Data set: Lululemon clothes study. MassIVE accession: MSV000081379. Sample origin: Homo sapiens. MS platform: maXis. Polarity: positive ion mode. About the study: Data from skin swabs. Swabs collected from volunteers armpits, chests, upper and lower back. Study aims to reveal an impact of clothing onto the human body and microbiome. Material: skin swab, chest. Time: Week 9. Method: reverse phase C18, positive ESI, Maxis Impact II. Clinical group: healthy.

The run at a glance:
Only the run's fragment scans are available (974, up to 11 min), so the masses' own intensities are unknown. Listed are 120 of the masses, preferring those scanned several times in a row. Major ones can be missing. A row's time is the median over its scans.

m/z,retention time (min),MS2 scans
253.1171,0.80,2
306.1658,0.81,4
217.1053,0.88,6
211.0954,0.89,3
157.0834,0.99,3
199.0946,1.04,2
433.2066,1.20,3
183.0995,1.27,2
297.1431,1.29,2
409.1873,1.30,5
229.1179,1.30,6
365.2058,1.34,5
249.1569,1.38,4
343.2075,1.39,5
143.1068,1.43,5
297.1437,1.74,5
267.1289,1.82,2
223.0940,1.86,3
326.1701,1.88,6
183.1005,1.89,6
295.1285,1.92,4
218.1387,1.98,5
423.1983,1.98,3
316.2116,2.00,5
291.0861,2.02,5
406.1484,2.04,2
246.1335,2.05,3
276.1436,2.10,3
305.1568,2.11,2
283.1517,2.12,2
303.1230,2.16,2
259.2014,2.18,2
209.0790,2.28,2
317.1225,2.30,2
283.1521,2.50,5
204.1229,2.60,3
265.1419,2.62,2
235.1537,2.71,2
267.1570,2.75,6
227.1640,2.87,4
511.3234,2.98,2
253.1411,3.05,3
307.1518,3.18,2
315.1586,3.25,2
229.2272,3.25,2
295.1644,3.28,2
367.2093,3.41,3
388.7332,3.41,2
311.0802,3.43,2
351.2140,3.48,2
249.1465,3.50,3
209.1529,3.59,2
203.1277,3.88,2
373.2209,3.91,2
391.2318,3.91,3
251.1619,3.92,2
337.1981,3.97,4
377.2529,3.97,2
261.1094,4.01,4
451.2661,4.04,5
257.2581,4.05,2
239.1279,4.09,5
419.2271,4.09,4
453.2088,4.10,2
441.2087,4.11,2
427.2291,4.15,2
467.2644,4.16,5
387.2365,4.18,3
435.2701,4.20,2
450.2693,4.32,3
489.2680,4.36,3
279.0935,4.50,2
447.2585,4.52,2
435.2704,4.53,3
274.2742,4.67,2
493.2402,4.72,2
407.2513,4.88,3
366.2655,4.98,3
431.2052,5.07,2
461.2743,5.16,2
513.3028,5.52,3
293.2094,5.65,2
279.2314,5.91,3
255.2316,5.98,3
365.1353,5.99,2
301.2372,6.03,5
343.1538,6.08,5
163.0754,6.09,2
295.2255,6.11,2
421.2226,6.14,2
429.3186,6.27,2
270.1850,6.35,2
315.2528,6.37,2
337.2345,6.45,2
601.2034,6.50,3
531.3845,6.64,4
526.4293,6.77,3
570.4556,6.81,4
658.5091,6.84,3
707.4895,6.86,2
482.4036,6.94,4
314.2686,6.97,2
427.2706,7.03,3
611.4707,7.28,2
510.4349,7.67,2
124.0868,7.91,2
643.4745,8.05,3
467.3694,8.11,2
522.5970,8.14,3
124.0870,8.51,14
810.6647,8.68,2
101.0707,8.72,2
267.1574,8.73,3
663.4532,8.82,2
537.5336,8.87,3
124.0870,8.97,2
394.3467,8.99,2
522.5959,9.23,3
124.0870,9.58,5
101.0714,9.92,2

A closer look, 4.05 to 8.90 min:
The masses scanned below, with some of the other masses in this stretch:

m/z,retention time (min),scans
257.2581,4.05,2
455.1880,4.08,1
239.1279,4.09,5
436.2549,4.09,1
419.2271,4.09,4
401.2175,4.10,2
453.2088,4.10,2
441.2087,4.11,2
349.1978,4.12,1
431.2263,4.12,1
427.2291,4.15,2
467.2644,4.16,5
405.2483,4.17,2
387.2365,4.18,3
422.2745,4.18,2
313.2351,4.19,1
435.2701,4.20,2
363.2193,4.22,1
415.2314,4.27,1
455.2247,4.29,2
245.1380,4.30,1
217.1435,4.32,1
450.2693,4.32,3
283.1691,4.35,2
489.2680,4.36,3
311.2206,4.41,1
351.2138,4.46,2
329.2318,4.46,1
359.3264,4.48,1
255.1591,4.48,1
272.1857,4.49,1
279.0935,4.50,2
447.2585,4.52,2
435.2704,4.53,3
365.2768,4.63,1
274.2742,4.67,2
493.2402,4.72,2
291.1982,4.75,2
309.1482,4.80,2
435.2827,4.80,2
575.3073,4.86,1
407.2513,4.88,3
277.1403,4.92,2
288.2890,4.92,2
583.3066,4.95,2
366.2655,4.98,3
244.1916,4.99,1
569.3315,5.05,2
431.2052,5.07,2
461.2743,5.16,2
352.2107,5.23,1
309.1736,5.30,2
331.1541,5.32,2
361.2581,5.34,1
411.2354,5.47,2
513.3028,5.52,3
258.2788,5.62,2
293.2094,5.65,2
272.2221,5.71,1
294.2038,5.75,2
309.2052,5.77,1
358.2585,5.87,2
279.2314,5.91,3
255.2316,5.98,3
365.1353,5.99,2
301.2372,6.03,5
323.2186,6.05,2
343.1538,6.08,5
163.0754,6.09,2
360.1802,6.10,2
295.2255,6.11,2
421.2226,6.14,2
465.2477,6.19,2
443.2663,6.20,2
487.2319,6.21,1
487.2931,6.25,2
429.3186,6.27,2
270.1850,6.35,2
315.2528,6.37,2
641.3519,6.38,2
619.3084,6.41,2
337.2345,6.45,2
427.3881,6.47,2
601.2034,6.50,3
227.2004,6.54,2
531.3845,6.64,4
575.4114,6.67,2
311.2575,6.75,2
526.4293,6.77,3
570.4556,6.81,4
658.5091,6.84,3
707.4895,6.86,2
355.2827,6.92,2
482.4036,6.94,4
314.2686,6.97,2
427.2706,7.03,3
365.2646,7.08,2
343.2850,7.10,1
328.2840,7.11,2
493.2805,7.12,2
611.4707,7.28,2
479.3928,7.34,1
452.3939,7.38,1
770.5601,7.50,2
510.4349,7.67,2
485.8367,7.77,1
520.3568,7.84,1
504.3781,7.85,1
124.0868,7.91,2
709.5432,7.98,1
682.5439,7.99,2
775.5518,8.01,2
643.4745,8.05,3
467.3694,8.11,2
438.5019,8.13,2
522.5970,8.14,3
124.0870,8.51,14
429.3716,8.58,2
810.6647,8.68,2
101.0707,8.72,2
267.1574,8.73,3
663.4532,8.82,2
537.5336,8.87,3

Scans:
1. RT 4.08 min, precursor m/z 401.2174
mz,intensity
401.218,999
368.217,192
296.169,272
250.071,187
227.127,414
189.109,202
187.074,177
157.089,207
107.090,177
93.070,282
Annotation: Best ion formula, uncertain: C20H33O8+. This ion alone may not settle the call. Much of the strong signal is not assigned to this ion.

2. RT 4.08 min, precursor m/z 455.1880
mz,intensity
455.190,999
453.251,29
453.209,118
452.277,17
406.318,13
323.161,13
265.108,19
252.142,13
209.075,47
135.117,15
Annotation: Ion formula C20H32NaO10+; adduct and structure open. This ion alone may not settle the call.

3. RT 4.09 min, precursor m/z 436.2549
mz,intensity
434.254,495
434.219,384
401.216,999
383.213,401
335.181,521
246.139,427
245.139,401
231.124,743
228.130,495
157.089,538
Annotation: Ion formula C20H38NO9+; adduct and structure open. This scan alone may not settle the call.
Annotated peaks:
  231.124: C11H19O5+
  245.139: C12H21O5+
  401.216: C20H33O8+

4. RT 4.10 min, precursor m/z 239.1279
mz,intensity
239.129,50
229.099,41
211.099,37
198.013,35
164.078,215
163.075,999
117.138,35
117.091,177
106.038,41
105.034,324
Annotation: Likely formula C13H18O4 ([M+H]+, ion C13H19O4+).
Annotated peaks:
  105.034: C7H5O+
  117.091: C6H13O2+
  163.075: C10H11O2+
  239.129: C13H19O4+ (precursor)

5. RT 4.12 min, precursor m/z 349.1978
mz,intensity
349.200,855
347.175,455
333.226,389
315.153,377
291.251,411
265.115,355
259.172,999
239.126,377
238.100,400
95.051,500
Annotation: Best ion formula, uncertain: C20H29O5+. This scan alone may not settle the call. Much of the strong signal is not assigned to this ion.

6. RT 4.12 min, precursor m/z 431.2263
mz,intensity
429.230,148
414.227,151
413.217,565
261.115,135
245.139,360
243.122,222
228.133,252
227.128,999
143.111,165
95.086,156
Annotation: Likely formula C21H34O9 ([M+H]+, ion C21H35O9+). This scan alone may not settle the call.
Annotated peaks:
  95.086: C7H11+
  227.128: C12H19O4+
  243.122: C12H19O5+
  245.139: C12H21O5+
  413.217: C21H33O8+

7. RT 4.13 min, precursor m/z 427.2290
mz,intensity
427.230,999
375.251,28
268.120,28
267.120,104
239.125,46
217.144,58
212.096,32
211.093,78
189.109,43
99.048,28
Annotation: Best ion formula, uncertain: C20H36NaO8+.
Annotated peaks:
  211.093: C9H16NaO4+
  217.144: C11H21O4+
  267.120: C12H20NaO5+
  427.230: C20H36NaO8+ (precursor)

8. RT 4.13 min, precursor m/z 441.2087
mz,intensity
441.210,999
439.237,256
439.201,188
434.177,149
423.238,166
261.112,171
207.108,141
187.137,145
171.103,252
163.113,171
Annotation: Ion formula C20H34NaO9+; adduct and structure open. Class: Glycerolipids. This ion alone may not settle the call.
Annotated peaks:
  163.113: C11H15O+
  171.103: C9H15O3+
  261.112: C13H18NaO4+
  441.210: C20H34NaO9+ (precursor)

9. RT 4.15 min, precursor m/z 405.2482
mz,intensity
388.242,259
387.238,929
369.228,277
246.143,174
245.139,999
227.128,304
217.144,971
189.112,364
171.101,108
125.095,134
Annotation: Best ion formula, uncertain: C20H37O8+.
Annotated peaks:
  125.095: C8H13O+
  171.101: C9H15O3+
  189.112: C9H17O4+
  217.144: C11H21O4+
  227.128: C12H19O4+
  245.139: C12H21O5+
  369.228: C20H33O6+
  387.238: C20H35O7+

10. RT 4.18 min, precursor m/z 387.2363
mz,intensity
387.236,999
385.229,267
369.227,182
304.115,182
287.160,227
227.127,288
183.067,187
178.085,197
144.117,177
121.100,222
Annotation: Ion formula C20H35O7+; adduct and structure open. This ion alone may not settle the call. Much of the strong signal is not assigned to this ion.

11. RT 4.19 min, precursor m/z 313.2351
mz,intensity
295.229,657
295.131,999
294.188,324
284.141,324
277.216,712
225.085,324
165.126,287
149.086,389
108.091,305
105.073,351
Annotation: Best ion formula, uncertain: C18H33O4+. This scan alone may not settle the call. Much of the strong signal is not assigned to this ion.

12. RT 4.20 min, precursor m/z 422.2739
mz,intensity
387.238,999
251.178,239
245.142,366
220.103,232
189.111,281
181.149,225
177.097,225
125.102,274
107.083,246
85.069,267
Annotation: Best ion formula, uncertain: C21H38F2NO5+. This scan alone may not settle the call.

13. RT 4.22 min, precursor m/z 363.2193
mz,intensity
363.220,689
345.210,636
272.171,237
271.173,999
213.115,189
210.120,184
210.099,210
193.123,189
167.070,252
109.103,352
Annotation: Neutral losses: H2O to 345.210. No formula scored well. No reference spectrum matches.

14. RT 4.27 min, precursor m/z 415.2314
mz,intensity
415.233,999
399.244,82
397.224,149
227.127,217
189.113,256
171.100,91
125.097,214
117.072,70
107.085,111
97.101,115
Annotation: Best ion formula, uncertain: C21H35O8+.
Annotated peaks:
  97.101: C7H13+
  107.085: C8H11+
  125.097: C8H13O+
  171.100: C9H15O3+
  189.113: C9H17O4+
  227.127: C12H19O4+
  397.224: C21H33O7+
  415.233: C21H35O8+ (precursor)

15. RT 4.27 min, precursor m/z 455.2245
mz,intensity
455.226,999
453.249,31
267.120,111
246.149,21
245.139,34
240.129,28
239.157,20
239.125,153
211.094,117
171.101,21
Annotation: Best ion formula, uncertain: C21H36NaO9+.
Annotated peaks:
  211.094: C9H16NaO4+
  239.125: C11H20NaO4+
  245.139: C12H21O5+
  455.226: C21H36NaO9+ (precursor)

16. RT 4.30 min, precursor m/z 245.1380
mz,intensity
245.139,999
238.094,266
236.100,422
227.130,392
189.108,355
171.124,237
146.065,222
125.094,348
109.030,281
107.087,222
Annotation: Ion formula C12H21O5+; adduct and structure open. May be an in-source fragment. Much of the strong signal is not assigned to this ion.

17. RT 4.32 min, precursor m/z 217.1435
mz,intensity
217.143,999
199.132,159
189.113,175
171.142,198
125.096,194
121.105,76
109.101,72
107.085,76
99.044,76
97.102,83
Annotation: Ion formula C11H21O4+; adduct and structure open.

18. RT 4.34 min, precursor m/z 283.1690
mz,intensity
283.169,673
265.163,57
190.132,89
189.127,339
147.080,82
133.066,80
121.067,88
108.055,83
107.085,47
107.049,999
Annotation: Likely formula C19H22O2 ([M+H]+, ion C19H23O2+). This scan alone may not settle the call.
Annotated peaks:
  107.049: C7H7O+
  107.085: C8H11+
  133.066: C9H9O+
  147.080: C10H11O+
  189.127: C13H17O+
  283.169: C19H23O2+ (precursor)

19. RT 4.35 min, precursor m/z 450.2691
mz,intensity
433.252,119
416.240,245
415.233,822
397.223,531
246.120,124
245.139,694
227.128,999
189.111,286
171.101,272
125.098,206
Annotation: Best ion formula, uncertain: C21H40NO9+.
Annotated peaks:
  125.098: C8H13O+
  171.101: C9H15O3+
  189.111: C9H17O4+
  227.128: C12H19O4+
  245.139: C12H21O5+
  397.223: C21H33O7+
  415.233: C21H35O8+

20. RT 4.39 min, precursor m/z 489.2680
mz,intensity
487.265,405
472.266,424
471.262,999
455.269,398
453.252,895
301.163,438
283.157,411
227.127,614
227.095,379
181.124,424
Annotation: Neutral losses: H2O to 471.262, 2 H2O to 453.252. No formula scored well. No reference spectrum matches.

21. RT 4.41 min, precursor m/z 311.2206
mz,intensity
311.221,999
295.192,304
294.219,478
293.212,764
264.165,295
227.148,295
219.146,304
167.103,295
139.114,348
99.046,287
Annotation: Best ion formula, uncertain: C18H31O4+.

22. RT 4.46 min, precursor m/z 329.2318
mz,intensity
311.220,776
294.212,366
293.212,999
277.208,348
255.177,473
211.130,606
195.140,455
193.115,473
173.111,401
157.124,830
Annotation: Best ion formula, uncertain: C18H33O5+. Much of the strong signal is not assigned to this ion.

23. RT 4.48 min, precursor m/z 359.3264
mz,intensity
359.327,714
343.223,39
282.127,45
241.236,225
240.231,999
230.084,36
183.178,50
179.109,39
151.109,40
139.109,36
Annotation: Best ion formula, uncertain: C20H43N2O3+.
Ranked candidates for C20H43N2O3 [M]+:
  CCCCCCCCCCCC(=O)NCCC[N+](C)(C)CCC(O)O, p=0.09
  CCCCCCCCCCCC(=O)NCCC[N+](C)(C)CC(O)CO, p=0.04
  none of these, p=0.87
Annotated peaks:
  240.231: C15H30NO+
  359.327: C20H43N2O3+ (precursor)

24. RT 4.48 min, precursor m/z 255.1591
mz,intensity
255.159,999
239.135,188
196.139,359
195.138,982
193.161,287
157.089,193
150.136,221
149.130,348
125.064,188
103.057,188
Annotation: Best ion formula, uncertain: C14H23O4+. Much of the strong signal is not assigned to this ion.

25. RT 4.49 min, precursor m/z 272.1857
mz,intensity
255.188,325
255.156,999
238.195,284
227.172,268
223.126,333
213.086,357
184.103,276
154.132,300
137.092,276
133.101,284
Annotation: Best ion formula, uncertain: C14H26NO4+. This scan alone may not settle the call. Much of the strong signal is not assigned to this ion.

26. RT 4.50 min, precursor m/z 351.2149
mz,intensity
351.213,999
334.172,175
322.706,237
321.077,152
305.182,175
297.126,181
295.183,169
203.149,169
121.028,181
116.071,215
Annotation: Best ion formula, uncertain: C20H31O5+. This scan alone may not settle the call. Much of the strong signal is not assigned to this ion.

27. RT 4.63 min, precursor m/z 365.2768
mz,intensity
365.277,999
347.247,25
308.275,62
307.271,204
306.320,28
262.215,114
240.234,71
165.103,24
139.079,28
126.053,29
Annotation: Lauramidopropyl betaine, CCCCCCCCCCCC(=O)NCCC[N+](C)(C)CC(=O)[O-] or a close isomer (C19H38N2O3, [M+Na]+).
Annotated peaks:
  126.053: C4H9NNaO2+
  165.103: C9H13N2O+
  240.234: C15H30NO+
  307.271: C17H36N2NaO+
  365.277: C19H38N2NaO3+ (precursor)

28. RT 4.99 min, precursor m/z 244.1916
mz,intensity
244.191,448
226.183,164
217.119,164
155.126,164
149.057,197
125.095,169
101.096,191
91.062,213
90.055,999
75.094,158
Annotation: Likely formula C13H25NO3 ([M+H]+, ion C13H26NO3+).

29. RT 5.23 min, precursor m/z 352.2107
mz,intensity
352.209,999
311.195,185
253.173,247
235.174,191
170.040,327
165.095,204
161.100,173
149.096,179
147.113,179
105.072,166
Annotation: Ion formula C17H31NNaO5+; adduct and structure open. This ion alone may not settle the call.

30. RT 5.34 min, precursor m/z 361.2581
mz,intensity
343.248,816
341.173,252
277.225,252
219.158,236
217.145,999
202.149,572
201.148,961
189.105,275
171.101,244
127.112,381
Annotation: Best ion formula, uncertain: C19H37O6+. Much of the strong signal is not assigned to this ion.

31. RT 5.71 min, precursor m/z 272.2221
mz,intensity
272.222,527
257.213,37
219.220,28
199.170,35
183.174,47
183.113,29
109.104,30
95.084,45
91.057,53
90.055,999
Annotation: Ion formula C15H30NO3+; adduct and structure open.
Annotated peaks:
  90.055: C3H8NO2+
  95.084: C7H11+
  183.174: C12H23O+
  272.222: C15H30NO3+ (precursor)

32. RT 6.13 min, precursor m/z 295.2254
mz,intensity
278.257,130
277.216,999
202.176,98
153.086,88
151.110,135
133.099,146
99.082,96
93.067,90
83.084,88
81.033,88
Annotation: Ion formula C18H31O3+; adduct and structure open.
Annotated peaks:
  81.033: C5H5O+
  83.084: C6H11+
  99.082: C6H11O+
  133.099: C10H13+
  277.216: C18H29O2+

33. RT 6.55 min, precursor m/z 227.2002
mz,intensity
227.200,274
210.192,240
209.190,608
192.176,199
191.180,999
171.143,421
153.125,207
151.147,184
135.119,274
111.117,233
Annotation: Ion formula C14H27O2+; adduct and structure open.
Ranked candidates for C14H26O2 [M+H]+:
  delta-Tetradecalactone, CCCCCCCCCC1CCCC(=O)O1, p=0.28
  8-heptyloxocan-2-one, CCCCCCCC1CCCCCC(=O)O1, p=0.06
  gamma-Tetradecalactone, CCCCCCCCCCC1CCC(=O)O1, p=0.05
  none of these, p=0.61
Annotated peaks:
  111.117: C8H15+
  151.147: C11H19+
  191.180: C14H23+
  209.190: C14H25O+
  227.200: C14H27O2+ (precursor)

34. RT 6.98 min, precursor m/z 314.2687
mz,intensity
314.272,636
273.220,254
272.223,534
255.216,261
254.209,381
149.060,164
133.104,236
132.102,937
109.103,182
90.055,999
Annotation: Likely formula C18H35NO3 ([M+H]+, ion C18H36NO3+).
Ranked candidates for C18H35NO3 [M+H]+:
  propan-2-yl 2-[dodecanoyl(methyl)amino]acetate, CCCCCCCCCCCC(=O)N(C)CC(=O)OC(C)C, p=0.16
  none of these, p=0.84
Annotated peaks:
  90.055: C3H8NO2+
  132.102: C6H14NO2+
  254.209: C15H28NO2+
  272.223: C15H30NO3+
  314.272: C18H36NO3+ (precursor)

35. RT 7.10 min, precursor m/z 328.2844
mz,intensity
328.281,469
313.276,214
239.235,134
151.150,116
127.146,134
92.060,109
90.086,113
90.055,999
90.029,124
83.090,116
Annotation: Likely formula C19H37NO3 ([M+H]+, ion C19H38NO3+).
Ranked candidates for C19H37NO3 [M+H]+:
  Ala-C16:0, CCCCCCCCCCCCCCCC(=O)NC(C)C(=O)O, p=0.12
  none of these, p=0.88
Annotated peaks:
  90.055: C3H8NO2+
  151.150: C11H19+
  239.235: C16H31O+

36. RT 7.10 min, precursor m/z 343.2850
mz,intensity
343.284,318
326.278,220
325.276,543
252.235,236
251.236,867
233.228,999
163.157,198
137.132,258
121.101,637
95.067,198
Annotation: Ion formula C20H39O4+; adduct and structure open.
Annotated peaks:
  121.101: C9H13+
  137.132: C10H17+
  233.228: C17H29+
  251.236: C17H31O+
  325.276: C20H37O3+
  343.284: C20H39O4+ (precursor)

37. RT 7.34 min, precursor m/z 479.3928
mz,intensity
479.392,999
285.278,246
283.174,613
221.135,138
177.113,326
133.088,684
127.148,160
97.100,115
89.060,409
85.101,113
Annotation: Likely formula C26H54O7 ([M+H]+, ion C26H55O7+).
Ranked candidates for C26H54O7 [M+H]+:
  3,6,9,12,15,18-Hexaoxadotriacontan-1-ol, CCCCCCCCCCCCCCOCCOCCOCCOCCOCCOCCO, p=0.47
  none of these, p=0.53
Annotated peaks:
  85.101: C6H13+
  97.100: C7H13+
  127.148: C9H19+
  283.174: C12H27O7+
  285.278: C18H37O2+
  479.392: C26H55O7+ (precursor)

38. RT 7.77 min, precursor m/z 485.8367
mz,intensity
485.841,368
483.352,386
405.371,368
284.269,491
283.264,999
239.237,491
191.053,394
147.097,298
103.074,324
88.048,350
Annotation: No formula scored well. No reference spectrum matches.

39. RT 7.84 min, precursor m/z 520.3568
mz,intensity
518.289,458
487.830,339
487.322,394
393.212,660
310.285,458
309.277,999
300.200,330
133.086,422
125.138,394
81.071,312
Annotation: Small ions: 81.071 C6H9+. No formula scored well. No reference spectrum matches.

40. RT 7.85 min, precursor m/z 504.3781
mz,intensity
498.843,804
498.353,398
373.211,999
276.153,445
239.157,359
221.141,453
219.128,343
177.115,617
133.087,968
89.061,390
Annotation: Small ions: 89.061 C4H9O2+. No formula scored well. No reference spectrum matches.

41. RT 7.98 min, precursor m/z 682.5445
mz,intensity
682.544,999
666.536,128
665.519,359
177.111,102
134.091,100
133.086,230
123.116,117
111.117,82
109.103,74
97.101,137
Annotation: Best ion formula, uncertain: C36H76NO10+. This ion alone may not settle the call.
Annotated peaks:
  97.101: C7H13+
  109.103: C8H13+
  111.117: C8H15+
  123.116: C9H15+
  665.519: C36H73O10+
  682.544: C36H76NO10+ (precursor)

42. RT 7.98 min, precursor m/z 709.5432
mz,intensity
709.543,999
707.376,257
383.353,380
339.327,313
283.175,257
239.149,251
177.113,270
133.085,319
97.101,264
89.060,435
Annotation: Best ion formula, uncertain: C38H77O11+.
Ranked candidates for C38H76O11 [M+H]+:
  CCCCCCCCC=CCCCCCCCCOCCOCCOCCOCCOCCOCCOCCOCCOCCOCCO, p=0.45
  none of these, p=0.55
Annotated peaks:
  97.101: C7H13+
  239.149: C10H23O6+
  283.175: C12H27O7+
  339.327: C22H43O2+
  383.353: C24H47O3+
  709.543: C38H77O11+ (precursor)

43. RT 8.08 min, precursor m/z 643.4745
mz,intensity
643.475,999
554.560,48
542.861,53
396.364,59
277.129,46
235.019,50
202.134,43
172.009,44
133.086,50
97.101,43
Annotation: Best ion formula, uncertain: C36H67O9+. This scan alone may not settle the call.

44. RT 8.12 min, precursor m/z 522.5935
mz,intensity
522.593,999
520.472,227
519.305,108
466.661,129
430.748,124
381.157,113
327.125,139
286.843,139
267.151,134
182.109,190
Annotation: Best ion formula, uncertain: C36H76N+. This scan alone may not settle the call.

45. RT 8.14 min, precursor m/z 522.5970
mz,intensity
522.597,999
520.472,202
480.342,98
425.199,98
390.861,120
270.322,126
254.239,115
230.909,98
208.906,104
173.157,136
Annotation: Best ion formula, uncertain: C36H76N+. This scan alone may not settle the call.

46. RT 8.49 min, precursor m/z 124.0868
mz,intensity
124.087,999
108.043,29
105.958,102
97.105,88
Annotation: Best ion formula, uncertain: C6H10N3+.

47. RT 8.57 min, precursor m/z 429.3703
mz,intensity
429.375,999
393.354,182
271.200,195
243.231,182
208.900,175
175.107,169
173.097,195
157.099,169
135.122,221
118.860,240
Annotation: Best ion formula, uncertain: C29H49O2+. This scan alone may not settle the call. Much of the strong signal is not assigned to this ion.

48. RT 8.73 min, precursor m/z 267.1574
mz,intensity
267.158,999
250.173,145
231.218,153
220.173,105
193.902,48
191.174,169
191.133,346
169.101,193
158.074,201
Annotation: Ion formula C13H24NaO4+; adduct and structure open. This scan alone may not settle the call.

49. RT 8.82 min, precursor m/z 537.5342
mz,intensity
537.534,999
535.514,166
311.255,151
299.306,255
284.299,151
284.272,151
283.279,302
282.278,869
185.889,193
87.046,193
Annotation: Likely formula C34H68N2O2 ([M+H]+, ion C34H69N2O2+).

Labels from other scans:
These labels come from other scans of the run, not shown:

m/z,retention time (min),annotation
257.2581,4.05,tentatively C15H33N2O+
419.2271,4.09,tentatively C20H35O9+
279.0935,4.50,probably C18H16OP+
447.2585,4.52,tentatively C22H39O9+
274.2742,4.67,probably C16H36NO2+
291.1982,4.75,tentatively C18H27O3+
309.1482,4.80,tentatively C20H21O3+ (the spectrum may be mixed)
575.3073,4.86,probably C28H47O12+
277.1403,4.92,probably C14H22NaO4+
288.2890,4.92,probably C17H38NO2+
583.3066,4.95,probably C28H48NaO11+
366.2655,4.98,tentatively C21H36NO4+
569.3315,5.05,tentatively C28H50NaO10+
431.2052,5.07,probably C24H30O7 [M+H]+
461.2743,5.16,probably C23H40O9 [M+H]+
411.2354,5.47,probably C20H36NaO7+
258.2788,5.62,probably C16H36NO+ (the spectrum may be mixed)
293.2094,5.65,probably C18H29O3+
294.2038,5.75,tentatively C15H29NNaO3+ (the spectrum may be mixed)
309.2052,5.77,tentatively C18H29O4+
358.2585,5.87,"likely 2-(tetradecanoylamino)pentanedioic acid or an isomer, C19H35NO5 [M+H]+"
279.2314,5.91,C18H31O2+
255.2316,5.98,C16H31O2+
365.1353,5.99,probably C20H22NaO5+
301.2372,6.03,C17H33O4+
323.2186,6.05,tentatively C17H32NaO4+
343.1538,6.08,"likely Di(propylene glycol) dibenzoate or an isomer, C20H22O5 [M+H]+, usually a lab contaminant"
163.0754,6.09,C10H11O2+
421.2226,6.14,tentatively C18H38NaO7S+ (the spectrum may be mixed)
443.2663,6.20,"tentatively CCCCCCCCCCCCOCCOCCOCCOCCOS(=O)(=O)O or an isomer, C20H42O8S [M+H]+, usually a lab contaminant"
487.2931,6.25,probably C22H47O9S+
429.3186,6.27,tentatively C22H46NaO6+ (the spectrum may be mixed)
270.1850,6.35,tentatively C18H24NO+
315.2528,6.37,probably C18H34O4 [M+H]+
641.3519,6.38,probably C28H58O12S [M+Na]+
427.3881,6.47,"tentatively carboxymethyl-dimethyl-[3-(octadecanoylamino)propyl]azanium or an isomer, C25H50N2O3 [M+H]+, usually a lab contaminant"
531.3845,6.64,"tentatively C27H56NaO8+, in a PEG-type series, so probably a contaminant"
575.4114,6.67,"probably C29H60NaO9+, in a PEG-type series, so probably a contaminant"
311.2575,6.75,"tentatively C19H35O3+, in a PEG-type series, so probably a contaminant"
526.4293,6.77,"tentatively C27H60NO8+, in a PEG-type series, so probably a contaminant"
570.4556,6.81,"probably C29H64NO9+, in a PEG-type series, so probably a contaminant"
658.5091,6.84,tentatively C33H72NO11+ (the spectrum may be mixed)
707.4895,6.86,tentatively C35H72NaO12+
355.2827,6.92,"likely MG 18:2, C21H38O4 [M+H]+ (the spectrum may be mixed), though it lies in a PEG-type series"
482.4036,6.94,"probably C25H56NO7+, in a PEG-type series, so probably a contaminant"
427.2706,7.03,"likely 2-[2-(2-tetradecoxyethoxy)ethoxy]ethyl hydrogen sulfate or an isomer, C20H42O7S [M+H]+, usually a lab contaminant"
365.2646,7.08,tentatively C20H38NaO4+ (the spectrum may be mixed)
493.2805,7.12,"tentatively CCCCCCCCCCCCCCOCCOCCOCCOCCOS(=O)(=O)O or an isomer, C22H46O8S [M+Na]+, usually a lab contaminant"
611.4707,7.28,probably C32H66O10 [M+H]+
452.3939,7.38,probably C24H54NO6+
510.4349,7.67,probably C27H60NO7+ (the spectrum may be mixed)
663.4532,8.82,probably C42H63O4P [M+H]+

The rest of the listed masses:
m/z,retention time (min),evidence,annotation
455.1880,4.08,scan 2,probably C20H32NaO10+
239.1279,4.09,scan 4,probably C13H18O4 [M+H]+
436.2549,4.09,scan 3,probably C20H38NO9+
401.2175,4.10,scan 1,tentatively C20H33O8+ (the spectrum may be mixed)
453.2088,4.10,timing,probably [M+Na]+ of the molecule that gives 431.2263 (C21H34O9)
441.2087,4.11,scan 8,probably C20H34NaO9+
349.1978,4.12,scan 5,tentatively C20H29O5+ (the spectrum may be mixed)
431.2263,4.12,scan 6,probably C21H34O9 [M+H]+
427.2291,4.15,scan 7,tentatively C20H36NaO8+
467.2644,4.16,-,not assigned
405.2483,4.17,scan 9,tentatively C20H37O8+
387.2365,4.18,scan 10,probably C20H35O7+ (the spectrum may be mixed)
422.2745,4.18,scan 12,tentatively C21H38F2NO5+
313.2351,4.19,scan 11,tentatively C18H33O4+ (the spectrum may be mixed)
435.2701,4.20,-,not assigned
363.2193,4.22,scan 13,not assigned
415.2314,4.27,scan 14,tentatively C21H35O8+
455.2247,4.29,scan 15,tentatively C21H36NaO9+
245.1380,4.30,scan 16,probably C12H21O5+ (the spectrum may be mixed)
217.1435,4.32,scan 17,probably C11H21O4+
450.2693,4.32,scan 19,tentatively C21H40NO9+
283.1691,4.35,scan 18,probably C19H22O2 [M+H]+
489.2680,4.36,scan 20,not assigned
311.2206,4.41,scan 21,tentatively C18H31O4+
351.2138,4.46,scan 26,tentatively C20H31O5+ (the spectrum may be mixed)
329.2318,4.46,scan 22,tentatively C18H33O5+ (the spectrum may be mixed)
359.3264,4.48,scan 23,tentatively C20H43N2O3+
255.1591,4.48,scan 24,tentatively C14H23O4+ (the spectrum may be mixed)
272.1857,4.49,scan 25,tentatively C14H26NO4+ (the spectrum may be mixed)
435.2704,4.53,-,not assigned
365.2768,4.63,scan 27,"Lauramidopropyl betaine or an isomer, C19H38N2O3 [M+Na]+, usually a lab contaminant"
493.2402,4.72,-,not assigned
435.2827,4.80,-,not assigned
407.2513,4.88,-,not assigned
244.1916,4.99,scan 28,probably C13H25NO3 [M+H]+
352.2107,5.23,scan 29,probably C17H31NNaO5+
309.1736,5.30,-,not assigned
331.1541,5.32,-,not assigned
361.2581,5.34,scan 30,tentatively C19H37O6+ (the spectrum may be mixed)
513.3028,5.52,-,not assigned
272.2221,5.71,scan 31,C15H30NO3+
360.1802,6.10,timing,"probably [M+NH4]+ of the molecule that gives 343.1538 (likely Di(propylene glycol) dibenzoate or an isomer), usually a lab contaminant"
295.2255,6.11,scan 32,C18H31O3+
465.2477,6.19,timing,"probably [M+Na]+ of the molecule that gives 443.2663 (tentatively CCCCCCCCCCCCOCCOCCOCCOCCOS(=O)(=O)O or an isomer), usually a lab contaminant"
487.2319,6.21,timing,"probably [M+2Na-H]+ of the molecule that gives 443.2663 (tentatively CCCCCCCCCCCCOCCOCCOCCOCCOS(=O)(=O)O or an isomer), usually a lab contaminant"
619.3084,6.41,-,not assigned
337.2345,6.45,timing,probably [M+Na]+ of the molecule that gives 315.2528 (C18H34O4)
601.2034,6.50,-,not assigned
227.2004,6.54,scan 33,C14H27O2+
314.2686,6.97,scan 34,probably C18H35NO3 [M+H]+
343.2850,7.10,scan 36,C20H39O4+
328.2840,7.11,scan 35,probably C19H37NO3 [M+H]+
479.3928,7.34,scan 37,probably C26H54O7 [M+H]+
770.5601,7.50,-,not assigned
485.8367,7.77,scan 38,not assigned
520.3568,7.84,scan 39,not assigned
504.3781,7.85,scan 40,not assigned
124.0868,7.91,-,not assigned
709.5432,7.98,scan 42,tentatively C38H77O11+
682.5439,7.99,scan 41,tentatively C36H76NO10+
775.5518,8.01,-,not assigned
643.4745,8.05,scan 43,tentatively C36H67O9+
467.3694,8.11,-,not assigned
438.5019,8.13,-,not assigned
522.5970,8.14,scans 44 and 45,tentatively C36H76N+
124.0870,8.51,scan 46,tentatively C6H10N3+
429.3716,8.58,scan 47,tentatively C29H49O2+ (the spectrum may be mixed)
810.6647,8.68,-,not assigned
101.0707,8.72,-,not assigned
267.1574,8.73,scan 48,probably C13H24NaO4+
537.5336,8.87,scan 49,probably C34H68N2O2 [M+H]+

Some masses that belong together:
- At 4.12 min, 2 masses probably come from one molecule, C21H34O9: 431.2263 [M+H]+ and 453.2088 [M+Na]+.
- At 6.08 min, 2 masses probably come from one molecule, likely Di(propylene glycol) dibenzoate or an isomer (C20H22O5), usually a lab contaminant: 343.1538 [M+H]+ and 360.1802 [M+NH4]+.
- At 6.20 min, 3 masses probably come from one molecule, tentatively CCCCCCCCCCCCOCCOCCOCCOCCOS(=O)(=O)O or an isomer (C20H42O8S), usually a lab contaminant: 443.2663 [M+H]+, 465.2477 [M+Na]+ and 487.2319 [M+2Na-H]+.
- At 6.37 min, 2 masses probably come from one molecule, C18H34O4: 315.2528 [M+H]+ and 337.2345 [M+Na]+.